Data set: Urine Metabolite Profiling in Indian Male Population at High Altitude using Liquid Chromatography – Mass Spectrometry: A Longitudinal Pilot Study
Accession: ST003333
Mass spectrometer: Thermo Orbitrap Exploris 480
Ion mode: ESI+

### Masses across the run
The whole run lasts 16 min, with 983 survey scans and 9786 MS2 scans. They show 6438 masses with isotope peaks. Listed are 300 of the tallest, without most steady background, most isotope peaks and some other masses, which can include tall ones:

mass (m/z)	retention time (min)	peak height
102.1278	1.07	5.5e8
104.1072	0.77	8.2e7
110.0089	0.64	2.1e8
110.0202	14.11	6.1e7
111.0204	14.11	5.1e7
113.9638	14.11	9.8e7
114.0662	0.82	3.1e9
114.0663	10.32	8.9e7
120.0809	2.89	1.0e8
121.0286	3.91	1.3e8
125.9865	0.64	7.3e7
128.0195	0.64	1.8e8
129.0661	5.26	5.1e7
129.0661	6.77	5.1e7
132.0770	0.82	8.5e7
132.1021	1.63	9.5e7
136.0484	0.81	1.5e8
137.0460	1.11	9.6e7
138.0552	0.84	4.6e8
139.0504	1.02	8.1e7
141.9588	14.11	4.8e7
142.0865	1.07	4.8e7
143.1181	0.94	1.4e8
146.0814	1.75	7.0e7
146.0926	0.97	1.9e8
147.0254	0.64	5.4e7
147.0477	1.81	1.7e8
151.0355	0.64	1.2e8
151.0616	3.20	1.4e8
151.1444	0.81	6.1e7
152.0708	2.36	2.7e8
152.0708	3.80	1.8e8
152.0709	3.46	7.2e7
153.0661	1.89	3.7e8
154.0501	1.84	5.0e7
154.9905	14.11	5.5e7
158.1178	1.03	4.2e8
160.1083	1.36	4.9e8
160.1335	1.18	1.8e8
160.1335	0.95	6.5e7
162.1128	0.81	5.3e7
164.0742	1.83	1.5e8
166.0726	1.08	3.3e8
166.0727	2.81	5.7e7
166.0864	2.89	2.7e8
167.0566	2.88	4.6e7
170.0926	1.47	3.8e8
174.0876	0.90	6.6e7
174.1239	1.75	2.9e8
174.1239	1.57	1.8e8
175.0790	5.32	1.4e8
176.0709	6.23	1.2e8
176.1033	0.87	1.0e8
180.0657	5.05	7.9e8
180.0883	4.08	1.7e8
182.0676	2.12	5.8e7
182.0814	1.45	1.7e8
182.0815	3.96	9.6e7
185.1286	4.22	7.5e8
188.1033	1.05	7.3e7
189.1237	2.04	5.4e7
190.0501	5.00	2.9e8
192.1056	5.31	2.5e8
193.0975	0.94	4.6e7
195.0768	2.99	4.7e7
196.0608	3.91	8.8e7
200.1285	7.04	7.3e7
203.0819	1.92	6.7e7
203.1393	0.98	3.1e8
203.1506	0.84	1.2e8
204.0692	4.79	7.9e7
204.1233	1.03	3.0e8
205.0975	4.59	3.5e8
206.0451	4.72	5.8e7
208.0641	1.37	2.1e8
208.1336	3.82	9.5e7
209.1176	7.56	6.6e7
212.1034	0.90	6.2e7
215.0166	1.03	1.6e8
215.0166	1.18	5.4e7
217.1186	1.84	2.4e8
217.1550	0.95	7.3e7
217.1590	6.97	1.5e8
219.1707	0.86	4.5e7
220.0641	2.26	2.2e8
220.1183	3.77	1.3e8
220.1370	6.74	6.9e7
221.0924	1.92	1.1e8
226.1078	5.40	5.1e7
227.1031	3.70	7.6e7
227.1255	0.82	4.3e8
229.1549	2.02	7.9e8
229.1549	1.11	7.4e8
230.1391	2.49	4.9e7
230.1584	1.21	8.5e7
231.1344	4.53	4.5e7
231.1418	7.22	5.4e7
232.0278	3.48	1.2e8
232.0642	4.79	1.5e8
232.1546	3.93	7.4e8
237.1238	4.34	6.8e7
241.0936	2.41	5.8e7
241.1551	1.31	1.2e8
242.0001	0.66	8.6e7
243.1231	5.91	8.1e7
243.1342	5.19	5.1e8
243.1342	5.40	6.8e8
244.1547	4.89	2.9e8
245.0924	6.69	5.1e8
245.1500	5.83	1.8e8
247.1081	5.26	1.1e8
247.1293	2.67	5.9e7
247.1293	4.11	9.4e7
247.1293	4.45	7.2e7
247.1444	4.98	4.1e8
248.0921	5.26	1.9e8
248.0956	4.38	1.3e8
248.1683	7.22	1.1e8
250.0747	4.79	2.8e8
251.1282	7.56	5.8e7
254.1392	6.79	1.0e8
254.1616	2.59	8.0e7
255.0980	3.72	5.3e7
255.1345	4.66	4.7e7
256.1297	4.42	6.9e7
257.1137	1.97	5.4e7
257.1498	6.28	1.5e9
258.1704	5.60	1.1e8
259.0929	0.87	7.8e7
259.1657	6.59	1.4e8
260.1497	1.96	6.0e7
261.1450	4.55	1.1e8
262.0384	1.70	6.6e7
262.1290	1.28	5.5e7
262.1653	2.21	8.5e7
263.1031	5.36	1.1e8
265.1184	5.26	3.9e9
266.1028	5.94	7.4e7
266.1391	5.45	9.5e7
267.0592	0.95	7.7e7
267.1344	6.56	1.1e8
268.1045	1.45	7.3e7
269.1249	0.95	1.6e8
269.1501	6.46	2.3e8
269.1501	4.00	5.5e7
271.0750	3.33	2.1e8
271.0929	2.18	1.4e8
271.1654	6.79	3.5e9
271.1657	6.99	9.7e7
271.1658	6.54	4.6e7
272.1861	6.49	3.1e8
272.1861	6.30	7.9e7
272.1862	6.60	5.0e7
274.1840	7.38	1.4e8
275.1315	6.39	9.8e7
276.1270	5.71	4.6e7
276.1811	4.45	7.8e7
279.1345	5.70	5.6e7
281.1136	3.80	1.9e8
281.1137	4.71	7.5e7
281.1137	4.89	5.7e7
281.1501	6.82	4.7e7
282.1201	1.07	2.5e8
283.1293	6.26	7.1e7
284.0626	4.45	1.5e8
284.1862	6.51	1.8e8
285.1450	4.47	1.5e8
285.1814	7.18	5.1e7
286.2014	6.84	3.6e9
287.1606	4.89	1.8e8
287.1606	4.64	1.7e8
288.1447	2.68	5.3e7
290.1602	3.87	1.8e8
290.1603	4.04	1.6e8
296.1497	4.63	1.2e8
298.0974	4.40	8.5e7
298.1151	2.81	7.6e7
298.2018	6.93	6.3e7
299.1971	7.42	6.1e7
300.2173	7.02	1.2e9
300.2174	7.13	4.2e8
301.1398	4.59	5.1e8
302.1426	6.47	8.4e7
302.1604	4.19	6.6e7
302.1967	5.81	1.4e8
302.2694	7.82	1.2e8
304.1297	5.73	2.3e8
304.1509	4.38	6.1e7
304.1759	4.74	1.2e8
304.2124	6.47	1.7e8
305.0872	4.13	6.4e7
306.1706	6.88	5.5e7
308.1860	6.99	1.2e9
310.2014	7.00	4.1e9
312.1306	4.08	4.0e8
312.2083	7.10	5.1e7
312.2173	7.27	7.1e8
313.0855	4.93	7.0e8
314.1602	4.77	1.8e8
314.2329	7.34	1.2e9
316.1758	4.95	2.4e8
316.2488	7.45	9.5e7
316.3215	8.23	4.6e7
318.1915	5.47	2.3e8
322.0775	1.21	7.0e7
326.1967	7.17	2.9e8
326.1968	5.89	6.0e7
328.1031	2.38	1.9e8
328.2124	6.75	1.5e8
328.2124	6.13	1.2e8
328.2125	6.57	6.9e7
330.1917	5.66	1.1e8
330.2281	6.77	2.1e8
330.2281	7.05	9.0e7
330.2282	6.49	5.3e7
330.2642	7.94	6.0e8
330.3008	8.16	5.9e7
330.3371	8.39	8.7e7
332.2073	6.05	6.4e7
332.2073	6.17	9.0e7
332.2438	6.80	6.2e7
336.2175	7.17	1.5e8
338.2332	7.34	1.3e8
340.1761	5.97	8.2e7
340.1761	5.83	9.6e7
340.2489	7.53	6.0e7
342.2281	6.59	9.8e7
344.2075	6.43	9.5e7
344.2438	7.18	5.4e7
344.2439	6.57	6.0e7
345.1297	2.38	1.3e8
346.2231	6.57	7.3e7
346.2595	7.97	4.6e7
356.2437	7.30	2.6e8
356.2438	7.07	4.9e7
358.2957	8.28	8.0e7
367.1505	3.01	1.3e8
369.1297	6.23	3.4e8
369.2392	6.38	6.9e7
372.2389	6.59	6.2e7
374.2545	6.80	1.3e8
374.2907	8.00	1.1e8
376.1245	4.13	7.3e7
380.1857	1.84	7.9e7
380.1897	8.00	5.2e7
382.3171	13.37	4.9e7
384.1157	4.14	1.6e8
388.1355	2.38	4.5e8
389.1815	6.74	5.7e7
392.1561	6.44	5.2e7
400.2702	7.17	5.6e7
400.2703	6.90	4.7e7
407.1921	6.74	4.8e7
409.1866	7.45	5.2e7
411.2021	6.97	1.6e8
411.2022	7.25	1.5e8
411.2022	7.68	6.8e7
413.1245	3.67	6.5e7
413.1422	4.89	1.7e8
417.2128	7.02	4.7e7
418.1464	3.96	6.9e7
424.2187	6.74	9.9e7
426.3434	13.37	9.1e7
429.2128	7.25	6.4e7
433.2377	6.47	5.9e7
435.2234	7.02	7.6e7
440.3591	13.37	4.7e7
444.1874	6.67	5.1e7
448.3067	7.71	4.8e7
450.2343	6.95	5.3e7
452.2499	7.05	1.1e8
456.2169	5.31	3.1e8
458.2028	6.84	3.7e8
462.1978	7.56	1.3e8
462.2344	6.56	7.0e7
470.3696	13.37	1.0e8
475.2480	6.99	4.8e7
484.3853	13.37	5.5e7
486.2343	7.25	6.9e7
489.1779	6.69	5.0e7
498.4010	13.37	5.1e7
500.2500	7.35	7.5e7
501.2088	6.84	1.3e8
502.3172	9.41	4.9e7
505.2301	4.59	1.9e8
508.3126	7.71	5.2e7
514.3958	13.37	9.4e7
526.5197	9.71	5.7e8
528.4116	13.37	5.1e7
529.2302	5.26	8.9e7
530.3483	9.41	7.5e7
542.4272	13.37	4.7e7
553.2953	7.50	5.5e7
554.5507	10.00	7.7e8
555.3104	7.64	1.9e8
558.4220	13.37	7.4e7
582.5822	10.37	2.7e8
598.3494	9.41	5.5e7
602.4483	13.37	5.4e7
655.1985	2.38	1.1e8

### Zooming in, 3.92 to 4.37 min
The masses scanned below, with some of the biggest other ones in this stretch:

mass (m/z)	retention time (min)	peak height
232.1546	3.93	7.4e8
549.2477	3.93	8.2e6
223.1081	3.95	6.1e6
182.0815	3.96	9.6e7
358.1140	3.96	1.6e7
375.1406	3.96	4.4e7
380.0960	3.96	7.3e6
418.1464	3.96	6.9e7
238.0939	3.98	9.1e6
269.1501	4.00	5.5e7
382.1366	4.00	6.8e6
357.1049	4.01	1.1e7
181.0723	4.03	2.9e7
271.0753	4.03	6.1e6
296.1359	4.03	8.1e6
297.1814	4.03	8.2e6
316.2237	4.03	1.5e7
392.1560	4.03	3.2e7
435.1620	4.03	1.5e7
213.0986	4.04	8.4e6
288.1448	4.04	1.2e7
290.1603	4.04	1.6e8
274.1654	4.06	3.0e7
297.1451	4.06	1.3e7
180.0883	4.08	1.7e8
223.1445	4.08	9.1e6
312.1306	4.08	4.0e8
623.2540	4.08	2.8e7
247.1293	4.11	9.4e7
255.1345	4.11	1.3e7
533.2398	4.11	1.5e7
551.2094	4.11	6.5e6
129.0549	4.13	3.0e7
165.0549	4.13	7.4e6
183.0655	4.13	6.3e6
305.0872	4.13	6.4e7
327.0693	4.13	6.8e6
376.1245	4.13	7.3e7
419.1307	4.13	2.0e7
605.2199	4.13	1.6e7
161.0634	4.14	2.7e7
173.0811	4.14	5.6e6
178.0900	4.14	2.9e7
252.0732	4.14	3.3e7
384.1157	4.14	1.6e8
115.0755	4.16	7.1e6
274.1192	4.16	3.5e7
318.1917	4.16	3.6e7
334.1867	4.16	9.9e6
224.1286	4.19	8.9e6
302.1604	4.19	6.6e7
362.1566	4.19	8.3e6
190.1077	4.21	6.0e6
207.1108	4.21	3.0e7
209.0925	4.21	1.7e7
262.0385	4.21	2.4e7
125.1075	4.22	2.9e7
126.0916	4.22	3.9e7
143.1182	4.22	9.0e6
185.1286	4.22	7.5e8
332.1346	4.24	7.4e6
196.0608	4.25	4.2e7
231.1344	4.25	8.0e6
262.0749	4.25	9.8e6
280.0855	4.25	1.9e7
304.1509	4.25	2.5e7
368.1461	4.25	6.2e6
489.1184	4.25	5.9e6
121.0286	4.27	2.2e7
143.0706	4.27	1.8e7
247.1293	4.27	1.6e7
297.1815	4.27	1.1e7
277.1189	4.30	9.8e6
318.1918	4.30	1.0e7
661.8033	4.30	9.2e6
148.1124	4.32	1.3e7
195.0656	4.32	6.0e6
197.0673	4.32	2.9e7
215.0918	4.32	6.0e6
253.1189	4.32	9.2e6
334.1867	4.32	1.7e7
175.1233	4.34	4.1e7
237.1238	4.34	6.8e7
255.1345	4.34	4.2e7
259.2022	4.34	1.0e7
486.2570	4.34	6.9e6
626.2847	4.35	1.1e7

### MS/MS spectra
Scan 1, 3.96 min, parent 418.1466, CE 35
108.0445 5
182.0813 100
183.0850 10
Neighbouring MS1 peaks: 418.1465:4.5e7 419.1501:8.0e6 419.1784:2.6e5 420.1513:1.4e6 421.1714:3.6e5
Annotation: Best ion formula, uncertain: C16H24N3O10+. Estimated probability 0.56.
Annotated peaks: m/z 108.0445 C6H6NO+; m/z 182.0813 C9H12NO3+

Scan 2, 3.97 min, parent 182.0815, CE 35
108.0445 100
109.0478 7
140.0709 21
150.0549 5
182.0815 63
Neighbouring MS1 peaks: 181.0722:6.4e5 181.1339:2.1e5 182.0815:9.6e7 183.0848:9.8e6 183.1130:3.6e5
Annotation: Elutes with scan 1, whose fragments include this mass, so it may be a piece formed before the scan. From this scan alone: Ion formula C9H12NO3+; adduct and structure open. Estimated probability 1.00.
Annotated peaks: m/z 108.0445 C6H6NO+ loss of C3H6O2; m/z 140.0709 C7H10NO2+ loss of C2H2O; m/z 150.0549 C8H8NO2+ loss of CH4O; m/z 182.0815 precursor

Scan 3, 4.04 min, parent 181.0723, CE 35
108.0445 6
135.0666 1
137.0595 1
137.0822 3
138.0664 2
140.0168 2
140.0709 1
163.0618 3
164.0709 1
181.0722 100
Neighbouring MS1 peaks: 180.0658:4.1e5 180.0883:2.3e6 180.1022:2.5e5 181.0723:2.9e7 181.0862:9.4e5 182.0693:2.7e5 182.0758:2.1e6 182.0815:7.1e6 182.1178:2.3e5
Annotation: Ion C7H9N4O2+, likely [M+H]+ of C7H8N4O2; structure open. Estimated probability 1.00.
Candidates for C7H8N4O2 [M+H]+, with the chance of each: Theobromine, Cn1cnc2c1c(=O)[nH]c(=O)n2C (0.48); 3,9-dimethylpurine-2,6-dione, Cn1cnc2c(=O)[nH]c(=O)n(C)c21 (0.03); something else (0.49)
Annotated peaks: m/z 108.0445 C6H6NO+ loss of CH3N3O; m/z 135.0666 C6H7N4+ loss of CH2O2; m/z 137.0595 C6H7N3O+•; m/z 137.0822 C6H9N4+ loss of CO2; m/z 138.0664 C6H8N3O+ loss of HNCO; m/z 163.0618 C7H7N4O+ loss of H2O; m/z 181.0722 precursor

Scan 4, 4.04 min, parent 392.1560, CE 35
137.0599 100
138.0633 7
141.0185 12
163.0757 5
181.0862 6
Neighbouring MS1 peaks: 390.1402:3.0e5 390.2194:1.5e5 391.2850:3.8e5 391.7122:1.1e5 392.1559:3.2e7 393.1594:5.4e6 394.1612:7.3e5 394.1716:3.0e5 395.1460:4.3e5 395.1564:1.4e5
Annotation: Ion C16H26NO10+, likely [M+NH4]+ of C16H22O10; structure open. Estimated probability 0.99. Class: Organooxygen compounds.
Annotated peaks: m/z 137.0599 C8H9O2+; m/z 141.0185 C6H5O4+; m/z 163.0757 C10H11O2+; m/z 181.0862 C10H13O3+

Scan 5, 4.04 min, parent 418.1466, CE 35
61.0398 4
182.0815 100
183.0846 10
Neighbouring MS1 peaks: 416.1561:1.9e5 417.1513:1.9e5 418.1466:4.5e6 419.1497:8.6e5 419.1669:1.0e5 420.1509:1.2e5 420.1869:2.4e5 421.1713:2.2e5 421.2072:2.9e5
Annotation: Best ion formula, uncertain: C16H24N3O10+. Estimated probability 0.56.
Annotated peaks: m/z 182.0815 C9H12NO3+

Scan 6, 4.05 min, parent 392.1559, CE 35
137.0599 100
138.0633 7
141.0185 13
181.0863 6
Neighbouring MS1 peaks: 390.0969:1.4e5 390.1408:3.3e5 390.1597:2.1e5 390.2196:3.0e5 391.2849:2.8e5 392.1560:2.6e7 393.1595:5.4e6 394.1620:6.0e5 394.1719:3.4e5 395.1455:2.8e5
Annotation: Ion C16H26NO10+, likely [M+NH4]+ of C16H22O10; structure open. Estimated probability 0.99.
Annotated peaks: m/z 137.0599 C8H9O2+; m/z 141.0185 C6H5O4+; m/z 181.0863 C10H13O3+

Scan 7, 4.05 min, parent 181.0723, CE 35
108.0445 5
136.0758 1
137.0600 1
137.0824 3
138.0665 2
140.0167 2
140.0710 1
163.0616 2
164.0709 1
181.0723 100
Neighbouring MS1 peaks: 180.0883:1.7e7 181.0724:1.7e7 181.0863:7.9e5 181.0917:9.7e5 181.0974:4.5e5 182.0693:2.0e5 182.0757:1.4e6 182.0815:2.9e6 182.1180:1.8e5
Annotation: Ion C7H9N4O2+, likely [M+H]+ of C7H8N4O2; structure open. Estimated probability 0.99.
Candidates for C7H8N4O2 [M+H]+, with the chance of each: Theobromine, Cn1cnc2c1c(=O)[nH]c(=O)n2C (0.48); 3,9-dimethylpurine-2,6-dione, Cn1cnc2c(=O)[nH]c(=O)n(C)c21 (0.03); something else (0.49)
Annotated peaks: m/z 108.0445 C6H6NO+ loss of CH3N3O; m/z 137.0824 C6H9N4+ loss of CO2; m/z 138.0665 C6H8N3O+ loss of HNCO; m/z 163.0616 C7H7N4O+ loss of H2O; m/z 181.0723 precursor

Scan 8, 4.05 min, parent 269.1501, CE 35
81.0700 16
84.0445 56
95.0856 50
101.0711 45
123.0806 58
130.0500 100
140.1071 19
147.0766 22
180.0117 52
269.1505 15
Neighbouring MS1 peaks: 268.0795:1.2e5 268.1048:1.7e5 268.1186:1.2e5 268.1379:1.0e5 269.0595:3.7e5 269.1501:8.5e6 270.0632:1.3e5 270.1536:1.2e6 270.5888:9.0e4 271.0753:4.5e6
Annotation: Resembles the [M+H]+ spectrum of a known compound (CCCCC=CC(=O)NC(CCC(N)=O)C(=O)O, m/z 257.1496); the precursor differs by +C. Likely C13H20N2O4, observed as [M+H]+. The scaffold is a hypothesis.
Annotated peaks: m/z 81.0700 C6H9+; m/z 84.0445 C4H6NO+; m/z 95.0856 C7H11+; m/z 101.0711 C4H9N2O+; m/z 123.0806 C8H11O+; m/z 130.0500 C5H8NO3+; m/z 140.1071 C8H14NO+; m/z 147.0766 C5H11N2O3+; m/z 269.1505 precursor

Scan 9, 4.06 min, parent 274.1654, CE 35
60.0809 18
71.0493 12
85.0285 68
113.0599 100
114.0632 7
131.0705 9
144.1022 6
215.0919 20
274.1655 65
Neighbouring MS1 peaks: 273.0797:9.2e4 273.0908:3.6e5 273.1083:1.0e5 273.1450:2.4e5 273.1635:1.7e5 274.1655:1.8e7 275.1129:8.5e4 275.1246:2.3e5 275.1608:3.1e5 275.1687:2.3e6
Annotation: acylcarnitine; CAR 6:1;O; C13H23NO5; [M+H]+.
Annotated peaks: m/z 60.0809 C3H10N+; m/z 71.0493 C4H7O+; m/z 85.0285 C4H5O2+; m/z 113.0599 C6H9O2+; m/z 131.0705 C6H11O3+; m/z 144.1022 C7H14NO2+; m/z 215.0919 C10H15O5+ loss of C3H9N; m/z 274.1655 precursor

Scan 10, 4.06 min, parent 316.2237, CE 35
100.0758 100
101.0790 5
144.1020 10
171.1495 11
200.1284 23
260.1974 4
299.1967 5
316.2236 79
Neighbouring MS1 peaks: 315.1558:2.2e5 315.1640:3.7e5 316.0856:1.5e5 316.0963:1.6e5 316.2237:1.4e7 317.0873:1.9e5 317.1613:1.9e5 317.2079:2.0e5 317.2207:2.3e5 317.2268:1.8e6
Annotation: Ion C15H30N3O4+, likely [M+H]+ of C15H29N3O4; structure open. Estimated probability 0.93.
Annotated peaks: m/z 100.0758 C5H10NO+; m/z 144.1020 C7H14NO2+; m/z 171.1495 C9H19N2O+; m/z 200.1284 C10H18NO3+; m/z 260.1974 C12H26N3O3+ loss of C3H4O; m/z 299.1967 C15H27N2O4+ loss of NH3; m/z 316.2236 precursor

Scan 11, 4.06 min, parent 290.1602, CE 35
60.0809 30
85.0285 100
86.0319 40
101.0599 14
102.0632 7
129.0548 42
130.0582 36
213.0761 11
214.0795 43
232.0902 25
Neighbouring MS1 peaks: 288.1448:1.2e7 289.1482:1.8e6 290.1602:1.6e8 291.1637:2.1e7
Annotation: Level 3: CAR 6:1;O2 | C13H23NO6 | [M+H]+.
Annotated peaks: m/z 60.0809 C3H10N+; m/z 85.0285 C4H5O2+; m/z 101.0599 C5H9O2+; m/z 129.0548 C6H9O3+; m/z 213.0761 C10H13O5+

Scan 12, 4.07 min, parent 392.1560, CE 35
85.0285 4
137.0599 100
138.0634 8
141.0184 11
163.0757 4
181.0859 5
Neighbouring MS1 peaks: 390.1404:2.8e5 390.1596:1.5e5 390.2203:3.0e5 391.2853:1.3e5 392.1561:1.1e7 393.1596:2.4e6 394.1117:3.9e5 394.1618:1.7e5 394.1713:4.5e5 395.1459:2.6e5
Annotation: Ion C16H26NO10+, likely [M+NH4]+ of C16H22O10; structure open. Estimated probability 0.99.
Annotated peaks: m/z 85.0285 C4H5O2+; m/z 137.0599 C8H9O2+; m/z 141.0184 C6H5O4+; m/z 163.0757 C10H11O2+; m/z 181.0859 C10H13O3+

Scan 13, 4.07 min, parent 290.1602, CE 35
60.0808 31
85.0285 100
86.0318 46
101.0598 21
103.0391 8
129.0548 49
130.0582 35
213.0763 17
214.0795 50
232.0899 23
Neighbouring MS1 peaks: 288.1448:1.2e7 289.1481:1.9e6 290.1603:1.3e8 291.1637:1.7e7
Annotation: CAR 6:1;O2, C13H23NO6, [M+H]+; acylcarnitine by its class-specific fragments. The places of the oxygens and of any double bond are not determined.
Annotated peaks: m/z 60.0808 C3H10N+; m/z 85.0285 C4H5O2+; m/z 101.0598 C5H9O2+; m/z 103.0391 C4H7O3+; m/z 129.0548 C6H9O3+; m/z 213.0763 C10H13O5+

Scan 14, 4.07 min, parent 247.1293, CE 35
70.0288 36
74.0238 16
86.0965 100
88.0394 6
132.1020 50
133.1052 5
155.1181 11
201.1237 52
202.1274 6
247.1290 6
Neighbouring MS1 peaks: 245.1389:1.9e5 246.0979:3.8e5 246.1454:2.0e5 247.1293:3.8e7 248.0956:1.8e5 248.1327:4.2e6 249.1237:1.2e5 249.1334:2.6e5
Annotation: Ion C10H19N2O5+, likely [M+H]+ of C10H18N2O5; structure open. Estimated probability 0.99.
Candidates for C10H18N2O5 [M+H]+, with the chance of each: beta-Aspartylleucine, CC(C)CC(NC(=O)CC(N)C(=O)O)C(=O)O (0.43); Asp-Ile, CCC(C)C(NC(=O)C(N)CC(=O)O)C(=O)O (0.03); something else (0.54)
Annotated peaks: m/z 70.0288 C3H4NO+; m/z 74.0238 C2H4NO2+; m/z 86.0965 C5H12N+; m/z 88.0394 C3H6NO2+; m/z 132.1020 C6H14NO2+; m/z 155.1181 C8H15N2O+ loss of C2H4O4; m/z 201.1237 C9H17N2O3+ loss of CH2O2; m/z 247.1290 precursor

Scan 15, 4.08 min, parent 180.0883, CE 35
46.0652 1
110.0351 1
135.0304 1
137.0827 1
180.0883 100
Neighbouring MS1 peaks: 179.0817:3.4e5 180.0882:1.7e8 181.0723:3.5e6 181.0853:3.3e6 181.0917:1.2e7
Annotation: Ion formula C7H10N5O+; adduct and structure open. Possibly formed in the source. Estimated probability 1.00.
Annotated peaks: m/z 110.0351 C4H4N3O+ loss of C3H6N2; m/z 135.0304 C5H3N4O+ loss of C2H7N; m/z 137.0827 C6H9N4+ loss of HNCO; m/z 180.0883 precursor

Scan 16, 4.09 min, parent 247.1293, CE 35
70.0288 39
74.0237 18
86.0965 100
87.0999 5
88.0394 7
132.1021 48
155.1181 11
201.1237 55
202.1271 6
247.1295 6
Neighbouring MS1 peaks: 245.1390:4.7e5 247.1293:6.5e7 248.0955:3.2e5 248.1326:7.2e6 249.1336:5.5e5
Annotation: Ion C10H19N2O5+, likely [M+H]+ of C10H18N2O5; structure open. Estimated probability 0.99.
Candidates for C10H18N2O5 [M+H]+, with the chance of each: beta-Aspartylleucine, CC(C)CC(NC(=O)CC(N)C(=O)O)C(=O)O (0.43); Asp-Ile, CCC(C)C(NC(=O)C(N)CC(=O)O)C(=O)O (0.03); something else (0.54)
Annotated peaks: m/z 70.0288 C3H4NO+; m/z 74.0237 C2H4NO2+; m/z 86.0965 C5H12N+; m/z 88.0394 C3H6NO2+; m/z 132.1021 C6H14NO2+; m/z 155.1181 C8H15N2O+ loss of C2H4O4; m/z 201.1237 C9H17N2O3+ loss of CH2O2; m/z 247.1295 precursor

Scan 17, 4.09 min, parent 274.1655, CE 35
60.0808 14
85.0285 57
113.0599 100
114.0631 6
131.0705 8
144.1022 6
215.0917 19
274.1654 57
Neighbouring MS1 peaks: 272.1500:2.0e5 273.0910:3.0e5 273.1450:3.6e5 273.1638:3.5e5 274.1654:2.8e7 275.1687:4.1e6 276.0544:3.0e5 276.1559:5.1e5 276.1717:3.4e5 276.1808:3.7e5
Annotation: CAR 6:1;O, C13H23NO5, [M+H]+; acylcarnitine by its class-specific fragments.
Annotated peaks: m/z 60.0808 C3H10N+; m/z 85.0285 C4H5O2+; m/z 113.0599 C6H9O2+; m/z 131.0705 C6H11O3+; m/z 144.1022 C7H14NO2+; m/z 215.0917 C10H15O5+ loss of C3H9N; m/z 274.1654 precursor

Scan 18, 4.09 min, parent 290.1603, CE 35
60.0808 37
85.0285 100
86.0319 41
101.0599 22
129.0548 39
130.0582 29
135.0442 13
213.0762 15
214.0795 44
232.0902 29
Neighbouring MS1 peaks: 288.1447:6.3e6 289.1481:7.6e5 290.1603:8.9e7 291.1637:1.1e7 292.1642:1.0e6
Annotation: acylcarnitine; CAR 6:1;O2; C13H23NO6; [M+H]+.
Annotated peaks: m/z 60.0808 C3H10N+; m/z 85.0285 C4H5O2+; m/z 101.0599 C5H9O2+; m/z 129.0548 C6H9O3+; m/z 135.0442 C8H7O2+; m/z 213.0762 C10H13O5+

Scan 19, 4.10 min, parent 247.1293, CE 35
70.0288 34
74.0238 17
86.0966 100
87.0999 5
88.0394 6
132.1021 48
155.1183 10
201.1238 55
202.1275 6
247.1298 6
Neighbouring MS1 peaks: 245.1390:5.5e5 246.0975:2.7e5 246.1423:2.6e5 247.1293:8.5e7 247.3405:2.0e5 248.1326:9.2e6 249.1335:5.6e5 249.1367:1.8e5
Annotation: Ion C10H19N2O5+, likely [M+H]+ of C10H18N2O5; structure open. Estimated probability 0.99.
Candidates for C10H18N2O5 [M+H]+, with the chance of each: beta-Aspartylleucine, CC(C)CC(NC(=O)CC(N)C(=O)O)C(=O)O (0.43); Asp-Ile, CCC(C)C(NC(=O)C(N)CC(=O)O)C(=O)O (0.03); something else (0.54)
Annotated peaks: m/z 70.0288 C3H4NO+; m/z 74.0238 C2H4NO2+; m/z 86.0966 C5H12N+; m/z 88.0394 C3H6NO2+; m/z 132.1021 C6H14NO2+; m/z 155.1183 C8H15N2O+ loss of C2H4O4; m/z 201.1238 C9H17N2O3+ loss of CH2O2; m/z 247.1298 precursor

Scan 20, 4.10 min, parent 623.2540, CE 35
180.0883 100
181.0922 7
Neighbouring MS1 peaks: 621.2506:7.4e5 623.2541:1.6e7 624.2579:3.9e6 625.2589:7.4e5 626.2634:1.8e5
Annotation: Ion formula C24H35N10O10+; adduct and structure open. Estimated probability 0.98. Class: Purine nucleosides.
Annotated peaks: m/z 180.0883 C7H10N5O+

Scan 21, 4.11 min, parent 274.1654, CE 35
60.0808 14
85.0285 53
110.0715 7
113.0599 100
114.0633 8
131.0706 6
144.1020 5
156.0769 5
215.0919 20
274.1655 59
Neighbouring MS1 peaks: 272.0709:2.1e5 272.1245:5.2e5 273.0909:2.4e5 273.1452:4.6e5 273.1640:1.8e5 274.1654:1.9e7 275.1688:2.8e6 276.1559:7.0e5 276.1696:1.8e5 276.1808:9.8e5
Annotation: [M+H]+ of CAR 6:1;O, C13H23NO5 (rule-based lipid annotation).
Annotated peaks: m/z 60.0808 C3H10N+; m/z 85.0285 C4H5O2+; m/z 113.0599 C6H9O2+; m/z 131.0706 C6H11O3+; m/z 144.1020 C7H14NO2+; m/z 215.0919 C10H15O5+ loss of C3H9N; m/z 274.1655 precursor

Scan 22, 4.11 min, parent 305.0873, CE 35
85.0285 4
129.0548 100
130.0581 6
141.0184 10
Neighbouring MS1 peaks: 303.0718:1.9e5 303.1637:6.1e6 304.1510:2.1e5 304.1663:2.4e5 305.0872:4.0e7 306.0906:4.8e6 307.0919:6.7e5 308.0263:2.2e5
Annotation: Ion C12H17O9+, likely [M+H]+ of C12H16O9; structure open. Estimated probability 0.96.
Candidates for C12H16O9 [M+H]+, with the chance of each: CC1=C(OC2OC(C(=O)O)C(O)C(O)C2O)C(=O)C(C)O1 (in silico) (0.16); something else (0.84)
Annotated peaks: m/z 85.0285 C4H5O2+; m/z 129.0548 C6H9O3+; m/z 141.0184 C6H5O4+

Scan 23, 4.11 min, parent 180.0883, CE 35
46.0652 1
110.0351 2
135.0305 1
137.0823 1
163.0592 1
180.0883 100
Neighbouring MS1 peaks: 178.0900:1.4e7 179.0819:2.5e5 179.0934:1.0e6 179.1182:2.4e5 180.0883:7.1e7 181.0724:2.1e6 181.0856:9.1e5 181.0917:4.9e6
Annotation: Ion formula C7H10N5O+; adduct and structure open. Possibly formed in the source. Estimated probability 0.99.
Annotated peaks: m/z 110.0351 C4H4N3O+ loss of C3H6N2; m/z 135.0305 C5H3N4O+ loss of C2H7N; m/z 137.0823 C6H9N4+ loss of HNCO; m/z 180.0883 precursor

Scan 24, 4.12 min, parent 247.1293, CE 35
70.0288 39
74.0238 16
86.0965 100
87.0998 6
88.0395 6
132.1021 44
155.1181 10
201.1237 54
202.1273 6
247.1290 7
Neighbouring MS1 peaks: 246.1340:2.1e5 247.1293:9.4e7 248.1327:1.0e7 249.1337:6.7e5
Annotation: Ion C10H19N2O5+, likely [M+H]+ of C10H18N2O5; structure open. Estimated probability 0.99.
Candidates for C10H18N2O5 [M+H]+, with the chance of each: beta-Aspartylleucine, CC(C)CC(NC(=O)CC(N)C(=O)O)C(=O)O (0.43); Asp-Ile, CCC(C)C(NC(=O)C(N)CC(=O)O)C(=O)O (0.03); something else (0.54)
Annotated peaks: m/z 70.0288 C3H4NO+; m/z 74.0238 C2H4NO2+; m/z 86.0965 C5H12N+; m/z 88.0395 C3H6NO2+; m/z 132.1021 C6H14NO2+; m/z 155.1181 C8H15N2O+ loss of C2H4O4; m/z 201.1237 C9H17N2O3+ loss of CH2O2; m/z 247.1290 precursor

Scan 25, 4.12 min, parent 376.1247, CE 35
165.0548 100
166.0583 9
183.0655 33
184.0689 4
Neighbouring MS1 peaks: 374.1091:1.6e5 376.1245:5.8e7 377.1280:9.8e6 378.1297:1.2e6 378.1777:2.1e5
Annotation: Ion C15H22NO10+, likely [M+NH4]+ of C15H18O10; structure open. Estimated probability 1.00. Class: Organooxygen compounds.
Candidates for C15H18O10 [M+NH4]+, with the chance of each: O=C(O)CCc1cc(O)cc(OC2OC(C(=O)O)C(O)C(O)C2O)c1 (0.08); O=C(CCc1cc(O)cc(O)c1)OC1OC(C(=O)O)C(O)C(O)C1O (in silico) (0.03); something else (0.89)
Annotated peaks: m/z 165.0548 C9H9O3+; m/z 183.0655 C9H11O4+

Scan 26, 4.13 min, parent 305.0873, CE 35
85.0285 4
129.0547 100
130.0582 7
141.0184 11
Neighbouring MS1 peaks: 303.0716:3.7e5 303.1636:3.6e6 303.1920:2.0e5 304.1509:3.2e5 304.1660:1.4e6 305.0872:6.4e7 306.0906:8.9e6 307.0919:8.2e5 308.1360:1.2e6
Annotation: Ion C12H17O9+, likely [M+H]+ of C12H16O9; structure open. Estimated probability 0.96.
Candidates for C12H16O9 [M+H]+, with the chance of each: CC1=C(OC2OC(C(=O)O)C(O)C(O)C2O)C(=O)C(C)O1 (in silico) (0.16); something else (0.84)
Annotated peaks: m/z 85.0285 C4H5O2+; m/z 129.0547 C6H9O3+; m/z 141.0184 C6H5O4+

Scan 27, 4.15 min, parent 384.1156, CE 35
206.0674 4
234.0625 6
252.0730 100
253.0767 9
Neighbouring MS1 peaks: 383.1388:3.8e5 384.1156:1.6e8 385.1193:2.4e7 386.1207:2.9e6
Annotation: [M+H]+ of S-N6-succinyladenosine (C14H17N5O8); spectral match. O=C(O)CC(Nc1ncnc2c1ncn2C1OC(CO)C(O)C1O)C(=O)O.
Annotated peaks: m/z 206.0674 C8H8N5O2+; m/z 234.0625 C9H8N5O3+; m/z 252.0730 C9H10N5O4+

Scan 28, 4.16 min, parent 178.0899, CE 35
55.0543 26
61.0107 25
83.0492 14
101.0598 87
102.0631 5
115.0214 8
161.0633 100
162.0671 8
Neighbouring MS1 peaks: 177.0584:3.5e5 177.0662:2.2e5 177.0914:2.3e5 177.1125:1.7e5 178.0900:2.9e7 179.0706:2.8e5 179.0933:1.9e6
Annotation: Ion formula C7H16NO2S+; adduct and structure open. Estimated probability 1.00.
Annotated peaks: m/z 55.0543 C4H7+; m/z 61.0107 C2H5S+; m/z 83.0492 C5H7O+; m/z 101.0598 C5H9O2+ loss of C2H7NS; m/z 115.0214 C5H7OS+; m/z 161.0633 C7H13O2S+ loss of NH3

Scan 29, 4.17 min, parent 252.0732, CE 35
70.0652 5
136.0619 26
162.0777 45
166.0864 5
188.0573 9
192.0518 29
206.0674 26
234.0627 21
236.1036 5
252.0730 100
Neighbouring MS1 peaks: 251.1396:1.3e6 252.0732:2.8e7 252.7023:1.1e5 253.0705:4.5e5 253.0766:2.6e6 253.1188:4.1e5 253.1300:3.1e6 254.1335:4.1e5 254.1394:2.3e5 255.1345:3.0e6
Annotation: Comes out with scan 27, whose fragments include this mass, so it may be a piece broken off in the ion source. Going by this scan only: Ion formula C9H10N5O4+; adduct and structure open. Estimated probability 1.00. Class: Carboxylic acids and derivatives.
Annotated peaks: m/z 136.0619 C5H6N5+; m/z 162.0777 C7H8N5+ loss of C2H2O4; m/z 188.0573 C8H6N5O+ loss of CH2O2 + H2O; m/z 192.0518 C7H6N5O2+ loss of C2H4O2; m/z 206.0674 C8H8N5O2+ loss of CH2O2; m/z 234.0627 C9H8N5O3+ loss of H2O; m/z 252.0730 precursor

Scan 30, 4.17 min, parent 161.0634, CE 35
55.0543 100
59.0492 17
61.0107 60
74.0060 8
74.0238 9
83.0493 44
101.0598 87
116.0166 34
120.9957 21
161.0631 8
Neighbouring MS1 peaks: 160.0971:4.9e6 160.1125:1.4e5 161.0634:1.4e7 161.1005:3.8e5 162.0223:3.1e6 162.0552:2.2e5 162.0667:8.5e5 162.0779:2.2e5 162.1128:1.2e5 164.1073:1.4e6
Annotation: Comes out with scan 28, which has this ion among its fragments, so it may be a piece broken off in the ion source. Without that clue: Ion formula C7H13O2S+; adduct and structure open. This ion alone may not settle the call. Estimated probability 0.98.
Annotated peaks: m/z 55.0543 C4H7+; m/z 59.0492 C3H7O+; m/z 61.0107 C2H5S+; m/z 83.0493 C5H7O+ loss of C2H6OS; m/z 101.0598 C5H9O2+ loss of C2H4S; m/z 161.0631 precursor

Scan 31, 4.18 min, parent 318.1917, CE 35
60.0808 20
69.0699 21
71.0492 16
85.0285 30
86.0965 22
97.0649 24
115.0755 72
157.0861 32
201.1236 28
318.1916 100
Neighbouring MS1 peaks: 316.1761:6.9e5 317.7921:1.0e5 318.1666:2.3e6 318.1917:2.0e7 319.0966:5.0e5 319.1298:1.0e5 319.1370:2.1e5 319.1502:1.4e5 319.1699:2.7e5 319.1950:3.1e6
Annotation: [M+H]+ of CAR 8:1;O2, C15H27NO6 (rule-based lipid annotation).
Annotated peaks: m/z 60.0808 C3H10N+; m/z 69.0699 C5H9+; m/z 71.0492 C4H7O+; m/z 85.0285 C4H5O2+; m/z 86.0965 C5H12N+; m/z 97.0649 C6H9O+; m/z 115.0755 C6H11O2+; m/z 157.0861 C8H13O3+; m/z 318.1916 precursor

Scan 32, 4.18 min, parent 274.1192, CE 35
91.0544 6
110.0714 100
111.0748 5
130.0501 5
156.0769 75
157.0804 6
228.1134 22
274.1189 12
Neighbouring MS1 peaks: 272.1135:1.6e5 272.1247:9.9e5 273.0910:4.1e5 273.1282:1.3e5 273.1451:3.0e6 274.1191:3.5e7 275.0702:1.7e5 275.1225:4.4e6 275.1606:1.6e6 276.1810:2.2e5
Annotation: Level 2: C14H15N3O3 | [M+H]+ | [nH]1cncc1CC(NC(=O)Cc1ccccc1)C(=O)O.
Annotated peaks: m/z 91.0544 C7H7+ benzyl/tropylium; m/z 110.0714 C5H8N3+ histidine immonium; m/z 156.0769 C6H10N3O2+; m/z 228.1134 C13H14N3O+ loss of CH2O2; m/z 274.1189 precursor

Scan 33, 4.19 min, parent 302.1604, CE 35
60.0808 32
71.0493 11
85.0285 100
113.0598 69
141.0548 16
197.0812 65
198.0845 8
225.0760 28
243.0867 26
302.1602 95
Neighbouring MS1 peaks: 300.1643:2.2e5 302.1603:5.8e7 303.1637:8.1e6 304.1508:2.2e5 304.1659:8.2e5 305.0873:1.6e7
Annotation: CAR 7:2;O2, C14H23NO6, [M+H]+; acylcarnitine by its class-specific fragments.
Annotated peaks: m/z 60.0808 C3H10N+; m/z 71.0493 C4H7O+; m/z 85.0285 C4H5O2+; m/z 113.0598 C6H9O2+; m/z 141.0548 C7H9O3+; m/z 197.0812 C10H13O4+; m/z 225.0760 C11H13O5+; m/z 243.0867 C11H15O6+ loss of C3H9N; m/z 302.1602 precursor

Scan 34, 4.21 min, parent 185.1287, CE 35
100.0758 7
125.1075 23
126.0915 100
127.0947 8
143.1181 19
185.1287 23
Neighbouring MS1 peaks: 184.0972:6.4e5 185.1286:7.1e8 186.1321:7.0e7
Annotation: Ion formula C9H17N2O2+; adduct and structure open. Estimated probability 1.00.
Annotated peaks: m/z 100.0758 C5H10NO+ loss of C4H7NO; m/z 125.1075 C7H13N2+ loss of C2H4O2; m/z 126.0915 C7H12NO+ loss of C2H5NO; m/z 143.1181 C7H15N2O+ loss of C2H2O; m/z 185.1287 precursor

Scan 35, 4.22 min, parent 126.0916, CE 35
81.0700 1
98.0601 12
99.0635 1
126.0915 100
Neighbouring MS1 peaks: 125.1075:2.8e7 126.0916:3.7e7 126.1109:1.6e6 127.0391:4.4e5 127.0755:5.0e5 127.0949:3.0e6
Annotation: Appears at about the same time as scan 34, which has this ion among its fragments, so it may be a piece broken off in the ion source. From this scan alone: Ion formula C7H12NO+; adduct and structure open. Possibly formed in the source. Estimated probability 1.00.
Annotated peaks: m/z 81.0700 C6H9+ loss of CH3NO; m/z 98.0601 C5H8NO+ loss of C2H4; m/z 126.0915 precursor

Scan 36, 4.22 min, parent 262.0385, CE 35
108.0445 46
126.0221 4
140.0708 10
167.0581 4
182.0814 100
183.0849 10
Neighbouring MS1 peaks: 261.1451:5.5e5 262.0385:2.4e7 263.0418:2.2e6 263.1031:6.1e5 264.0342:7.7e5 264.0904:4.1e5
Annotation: Ion C9H12NO6S+, likely [M+H]+ of C9H11NO6S; structure open. Estimated probability 1.00. Class: Organic sulfuric acids and derivatives.
Candidates for C9H11NO6S [M+H]+, with the chance of each: (4-acetamido-2-methoxyphenyl) hydrogen sulfate, COc1cc(NC(C)=O)ccc1OS(=O)(=O)O (0.44); COc1ccc(NC(C)=O)cc1OS(=O)(=O)O (in silico) (0.08); something else (0.48)
Annotated peaks: m/z 108.0445 C6H6NO+; m/z 126.0221 C2H8NO3S+; m/z 140.0708 C7H10NO2+; m/z 182.0814 C9H12NO3+ loss of SO3

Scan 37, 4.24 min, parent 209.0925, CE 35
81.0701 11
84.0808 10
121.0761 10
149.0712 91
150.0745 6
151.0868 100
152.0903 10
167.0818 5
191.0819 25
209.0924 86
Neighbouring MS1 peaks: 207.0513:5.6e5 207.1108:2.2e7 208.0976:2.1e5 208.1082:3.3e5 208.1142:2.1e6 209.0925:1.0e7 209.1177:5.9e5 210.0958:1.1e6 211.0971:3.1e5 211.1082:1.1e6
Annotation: Ion C10H13N2O3+, likely [M+H]+ of C10H12N2O3; structure open. Estimated probability 0.99.
Annotated peaks: m/z 81.0701 C6H9+; m/z 84.0808 C5H10N+; m/z 121.0761 C7H9N2+ loss of C3H4O3; m/z 149.0712 C8H9N2O+ loss of C2H4O2; m/z 151.0868 C8H11N2O+ loss of C2H2O2; m/z 167.0818 C8H11N2O2+ loss of C2H2O; m/z 191.0819 C10H11N2O2+ loss of H2O; m/z 209.0924 precursor

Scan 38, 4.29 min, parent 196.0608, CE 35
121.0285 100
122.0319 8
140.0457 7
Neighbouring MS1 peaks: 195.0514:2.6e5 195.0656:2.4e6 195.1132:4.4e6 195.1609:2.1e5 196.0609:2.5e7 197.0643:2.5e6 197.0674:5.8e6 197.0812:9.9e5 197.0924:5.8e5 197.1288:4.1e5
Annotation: Ion formula C9H10NO4+; adduct and structure open. Estimated probability 1.00.
Annotated peaks: m/z 121.0285 C7H5O2+ loss of C2H5NO2

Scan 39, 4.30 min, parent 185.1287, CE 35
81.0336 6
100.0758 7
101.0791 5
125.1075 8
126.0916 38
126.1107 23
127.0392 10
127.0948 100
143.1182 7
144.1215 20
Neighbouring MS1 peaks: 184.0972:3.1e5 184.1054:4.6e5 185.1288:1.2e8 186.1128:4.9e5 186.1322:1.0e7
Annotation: Ion formula C9H17N2O2+; adduct and structure open. A better scan would help confirm this. Much of the strong signal is not assigned to this ion.

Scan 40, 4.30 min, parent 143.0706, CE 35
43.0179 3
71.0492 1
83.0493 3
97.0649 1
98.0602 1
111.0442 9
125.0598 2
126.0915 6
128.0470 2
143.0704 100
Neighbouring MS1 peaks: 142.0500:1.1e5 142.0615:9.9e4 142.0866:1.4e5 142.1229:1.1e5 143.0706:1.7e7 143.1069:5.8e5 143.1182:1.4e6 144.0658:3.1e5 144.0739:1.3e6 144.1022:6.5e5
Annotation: Ion C7H11O3+, likely [M+H]+ of C7H10O3; structure open. Estimated probability 0.97.
Candidates for C7H10O3 [M+H]+, with the chance of each: 4-methoxy-5,5-dimethylfuran-2-one, COC1=CC(=O)OC1(C)C (0.05); 2,3-dimethoxycyclopent-2-en-1-one, COC1=C(OC)C(=O)CC1 (0.03); COC1=CC(=O)OCC1C (in silico) (0.03); something else (0.89)
Annotated peaks: m/z 43.0179 C2H3O+; m/z 71.0492 C4H7O+ loss of C3H4O2; m/z 83.0493 C5H7O+ loss of C2H4O2; m/z 97.0649 C6H9O+ loss of CH2O2; m/z 111.0442 C6H7O2+ loss of CH4O; m/z 125.0598 C7H9O2+ loss of H2O; m/z 143.0704 precursor

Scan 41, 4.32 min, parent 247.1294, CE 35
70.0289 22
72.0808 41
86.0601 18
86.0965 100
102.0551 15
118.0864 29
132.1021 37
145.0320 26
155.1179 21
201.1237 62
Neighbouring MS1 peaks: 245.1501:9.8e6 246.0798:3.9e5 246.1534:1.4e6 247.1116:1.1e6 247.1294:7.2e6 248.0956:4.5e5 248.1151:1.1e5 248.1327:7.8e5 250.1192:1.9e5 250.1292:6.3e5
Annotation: Ion C10H19N2O5+, likely [M+H]+ of C10H18N2O5; structure open. Estimated probability 0.94.
Annotated peaks: m/z 70.0289 C3H4NO+; m/z 72.0808 C4H10N+; m/z 86.0601 C4H8NO+; m/z 86.0965 C5H12N+; m/z 102.0551 C4H8NO2+; m/z 118.0864 C5H12NO2+; m/z 132.1021 C6H14NO2+; m/z 155.1179 C8H15N2O+ loss of C2H4O4; m/z 201.1237 C9H17N2O3+ loss of CH2O2

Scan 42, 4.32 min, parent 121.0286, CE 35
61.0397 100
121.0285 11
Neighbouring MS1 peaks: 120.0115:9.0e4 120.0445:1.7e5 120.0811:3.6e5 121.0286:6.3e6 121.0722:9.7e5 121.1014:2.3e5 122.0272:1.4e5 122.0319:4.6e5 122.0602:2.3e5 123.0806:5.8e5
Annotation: Comes out with scan 38, whose fragments include this mass, so it may be a piece formed before the scan. Without that clue: Best ion formula, uncertain: C7H5O2+. Much of the strong signal is not assigned to this ion.

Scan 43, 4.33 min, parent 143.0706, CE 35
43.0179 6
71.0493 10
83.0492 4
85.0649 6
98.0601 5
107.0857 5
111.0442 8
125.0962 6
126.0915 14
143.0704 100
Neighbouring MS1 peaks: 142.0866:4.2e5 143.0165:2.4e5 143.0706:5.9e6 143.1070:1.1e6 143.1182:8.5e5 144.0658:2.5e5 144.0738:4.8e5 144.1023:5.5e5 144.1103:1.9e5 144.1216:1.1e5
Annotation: Ion C7H11O3+, likely [M+H]+ of C7H10O3; structure open. Estimated probability 0.97.
Candidates for C7H10O3 [M+H]+, with the chance of each: 4-methoxy-5,5-dimethylfuran-2-one, COC1=CC(=O)OC1(C)C (0.05); 2,3-dimethoxycyclopent-2-en-1-one, COC1=C(OC)C(=O)CC1 (0.03); COC1=CC(=O)OCC1C (in silico) (0.03); something else (0.89)
Annotated peaks: m/z 43.0179 C2H3O+; m/z 71.0493 C4H7O+ loss of C3H4O2; m/z 83.0492 C5H7O+ loss of C2H4O2; m/z 85.0649 C5H9O+ loss of C2H2O2; m/z 111.0442 C6H7O2+ loss of CH4O; m/z 143.0704 precursor

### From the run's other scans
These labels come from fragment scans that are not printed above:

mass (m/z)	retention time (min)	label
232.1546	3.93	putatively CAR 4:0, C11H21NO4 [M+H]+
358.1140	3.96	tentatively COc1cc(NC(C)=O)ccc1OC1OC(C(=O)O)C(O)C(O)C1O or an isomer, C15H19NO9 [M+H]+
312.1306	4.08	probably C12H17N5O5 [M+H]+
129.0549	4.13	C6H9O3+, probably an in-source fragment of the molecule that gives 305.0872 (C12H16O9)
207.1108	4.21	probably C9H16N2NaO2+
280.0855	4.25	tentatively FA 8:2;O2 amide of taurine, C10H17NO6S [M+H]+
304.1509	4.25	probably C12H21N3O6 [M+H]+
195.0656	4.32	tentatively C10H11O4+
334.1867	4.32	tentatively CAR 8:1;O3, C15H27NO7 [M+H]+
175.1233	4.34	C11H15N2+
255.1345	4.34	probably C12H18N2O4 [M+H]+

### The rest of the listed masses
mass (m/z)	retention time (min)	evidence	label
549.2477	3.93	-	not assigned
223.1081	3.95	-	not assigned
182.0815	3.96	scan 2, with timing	C9H12NO3+, probably an in-source fragment of the molecule that gives 418.1464 (tentatively C16H24N3O10+)
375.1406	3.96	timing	probably [M+NH4]+ of the molecule that gives 358.1140 (tentatively COc1cc(NC(C)=O)ccc1OC1OC(C(=O)O)C(O)C(O)C1O or an isomer)
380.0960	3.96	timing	probably [M+Na]+ of the molecule that gives 358.1140 (tentatively COc1cc(NC(C)=O)ccc1OC1OC(C(=O)O)C(O)C(O)C1O or an isomer)
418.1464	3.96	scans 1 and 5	tentatively C16H24N3O10+
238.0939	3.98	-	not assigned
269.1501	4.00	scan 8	probably C13H20N2O4 [M+H]+
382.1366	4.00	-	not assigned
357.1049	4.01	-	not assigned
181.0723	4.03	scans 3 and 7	probably C7H8N4O2 [M+H]+
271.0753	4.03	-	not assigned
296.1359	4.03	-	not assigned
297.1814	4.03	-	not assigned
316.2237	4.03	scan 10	probably C15H29N3O4 [M+H]+
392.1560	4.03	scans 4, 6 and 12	probably C16H22O10 [M+NH4]+
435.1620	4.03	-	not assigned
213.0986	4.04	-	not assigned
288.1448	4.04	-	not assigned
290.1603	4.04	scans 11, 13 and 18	CAR 6:1;O2, C13H23NO6 [M+H]+
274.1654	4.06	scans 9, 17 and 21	CAR 6:1;O, C13H23NO5 [M+H]+
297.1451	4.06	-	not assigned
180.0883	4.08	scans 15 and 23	C7H10N5O+
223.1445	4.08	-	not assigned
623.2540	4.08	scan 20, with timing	probably [2M+H]+ of the molecule that gives 312.1306 (C12H17N5O5)
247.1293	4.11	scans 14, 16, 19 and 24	probably C10H18N2O5 [M+H]+
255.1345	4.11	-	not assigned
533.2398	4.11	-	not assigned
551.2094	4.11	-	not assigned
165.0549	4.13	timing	probably an in-source fragment of the molecule that gives 376.1245 (C15H18O10)
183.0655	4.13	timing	probably an in-source fragment of the molecule that gives 376.1245 (C15H18O10)
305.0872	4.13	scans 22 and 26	probably C12H16O9 [M+H]+
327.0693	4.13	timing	probably [M+Na]+ of the molecule that gives 305.0872 (C12H16O9)
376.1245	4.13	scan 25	probably C15H18O10 [M+NH4]+
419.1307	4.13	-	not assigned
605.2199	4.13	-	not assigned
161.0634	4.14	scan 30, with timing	C7H13O2S+, probably an in-source fragment of the molecule that gives 178.0900 (C7H16NO2S+)
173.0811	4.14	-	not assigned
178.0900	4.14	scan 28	C7H16NO2S+
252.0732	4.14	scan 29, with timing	C9H10N5O4+, probably an in-source fragment of the molecule that gives 384.1157 (putatively S-N6-succinyladenosine)
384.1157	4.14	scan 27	putatively S-N6-succinyladenosine, C14H17N5O8 [M+H]+
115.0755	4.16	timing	probably an in-source fragment of the molecule that gives 318.1917 (CAR 8:1;O2)
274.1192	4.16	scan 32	putatively O=C(Cc1ccccc1)NC(Cc1cnc[nH]1)C(=O)O, C14H15N3O3 [M+H]+
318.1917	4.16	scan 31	CAR 8:1;O2, C15H27NO6 [M+H]+
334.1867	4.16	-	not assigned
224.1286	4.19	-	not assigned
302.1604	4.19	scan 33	CAR 7:2;O2, C14H23NO6 [M+H]+
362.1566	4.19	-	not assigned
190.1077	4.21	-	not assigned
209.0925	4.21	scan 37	probably C10H12N2O3 [M+H]+
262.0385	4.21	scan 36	probably C9H11NO6S [M+H]+
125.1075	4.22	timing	probably an in-source fragment of the molecule that gives 185.1286 (C9H17N2O2+)
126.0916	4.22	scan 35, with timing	C7H12NO+, probably an in-source fragment of the molecule that gives 185.1286 (C9H17N2O2+)
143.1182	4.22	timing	probably an in-source fragment of the molecule that gives 185.1286 (C9H17N2O2+)
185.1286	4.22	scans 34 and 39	C9H17N2O2+
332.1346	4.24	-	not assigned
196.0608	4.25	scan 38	C9H10NO4+
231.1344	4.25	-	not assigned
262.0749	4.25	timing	probably [M+H-H2O]+ of the molecule that gives 280.0855 (tentatively FA 8:2;O2 amide of taurine)
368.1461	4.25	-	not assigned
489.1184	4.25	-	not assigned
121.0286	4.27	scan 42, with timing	C7H5O2+, probably an in-source fragment of the molecule that gives 196.0608 (C9H10NO4+)
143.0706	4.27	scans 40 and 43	probably C7H10O3 [M+H]+
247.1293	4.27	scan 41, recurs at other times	probably C10H18N2O5 [M+H]+ (perhaps background, or a peak's tail)
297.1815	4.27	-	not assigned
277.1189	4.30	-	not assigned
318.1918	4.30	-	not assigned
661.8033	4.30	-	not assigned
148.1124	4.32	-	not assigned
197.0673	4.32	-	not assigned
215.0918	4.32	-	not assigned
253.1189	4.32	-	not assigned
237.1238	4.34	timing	probably [M+H-H2O]+ of the molecule that gives 255.1345 (C12H18N2O4)
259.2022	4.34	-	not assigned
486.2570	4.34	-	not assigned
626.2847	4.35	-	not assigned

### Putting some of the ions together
- At 3.96 min, 3 masses probably come from one molecule, tentatively COc1cc(NC(C)=O)ccc1OC1OC(C(=O)O)C(O)C(O)C1O or an isomer (C15H19NO9): 358.1140 [M+H]+, 380.0960 [M+Na]+ and 375.1406 [M+NH4]+.
- At 4.08 min, 2 masses probably come from one molecule, C12H17N5O5: 312.1306 [M+H]+ and 623.2540 [2M+H]+.
- At 4.13 min, 3 masses probably come from one molecule, C15H18O10: 376.1245 [M+NH4]+, 165.0549 fragment and 183.0655 fragment.
- At 4.13 min, 3 masses probably come from one molecule, C12H16O9: 305.0872 [M+H]+, 327.0693 [M+Na]+ and 129.0549 fragment.
- At 4.14 min, 2 masses probably come from one molecule, putatively S-N6-succinyladenosine (C14H17N5O8): 384.1157 [M+H]+ and 252.0732 fragment.
- At 4.16 min, 2 masses probably come from one molecule, CAR 8:1;O2 (C15H27NO6): 318.1917 [M+H]+ and 115.0755 fragment.
- At 4.25 min, 2 masses probably come from one molecule, tentatively FA 8:2;O2 amide of taurine (C10H17NO6S): 280.0855 [M+H]+ and 262.0749 [M+H-H2O]+.
- At 4.34 min, 2 masses probably come from one molecule, C12H18N2O4: 255.1345 [M+H]+ and 237.1238 [M+H-H2O]+.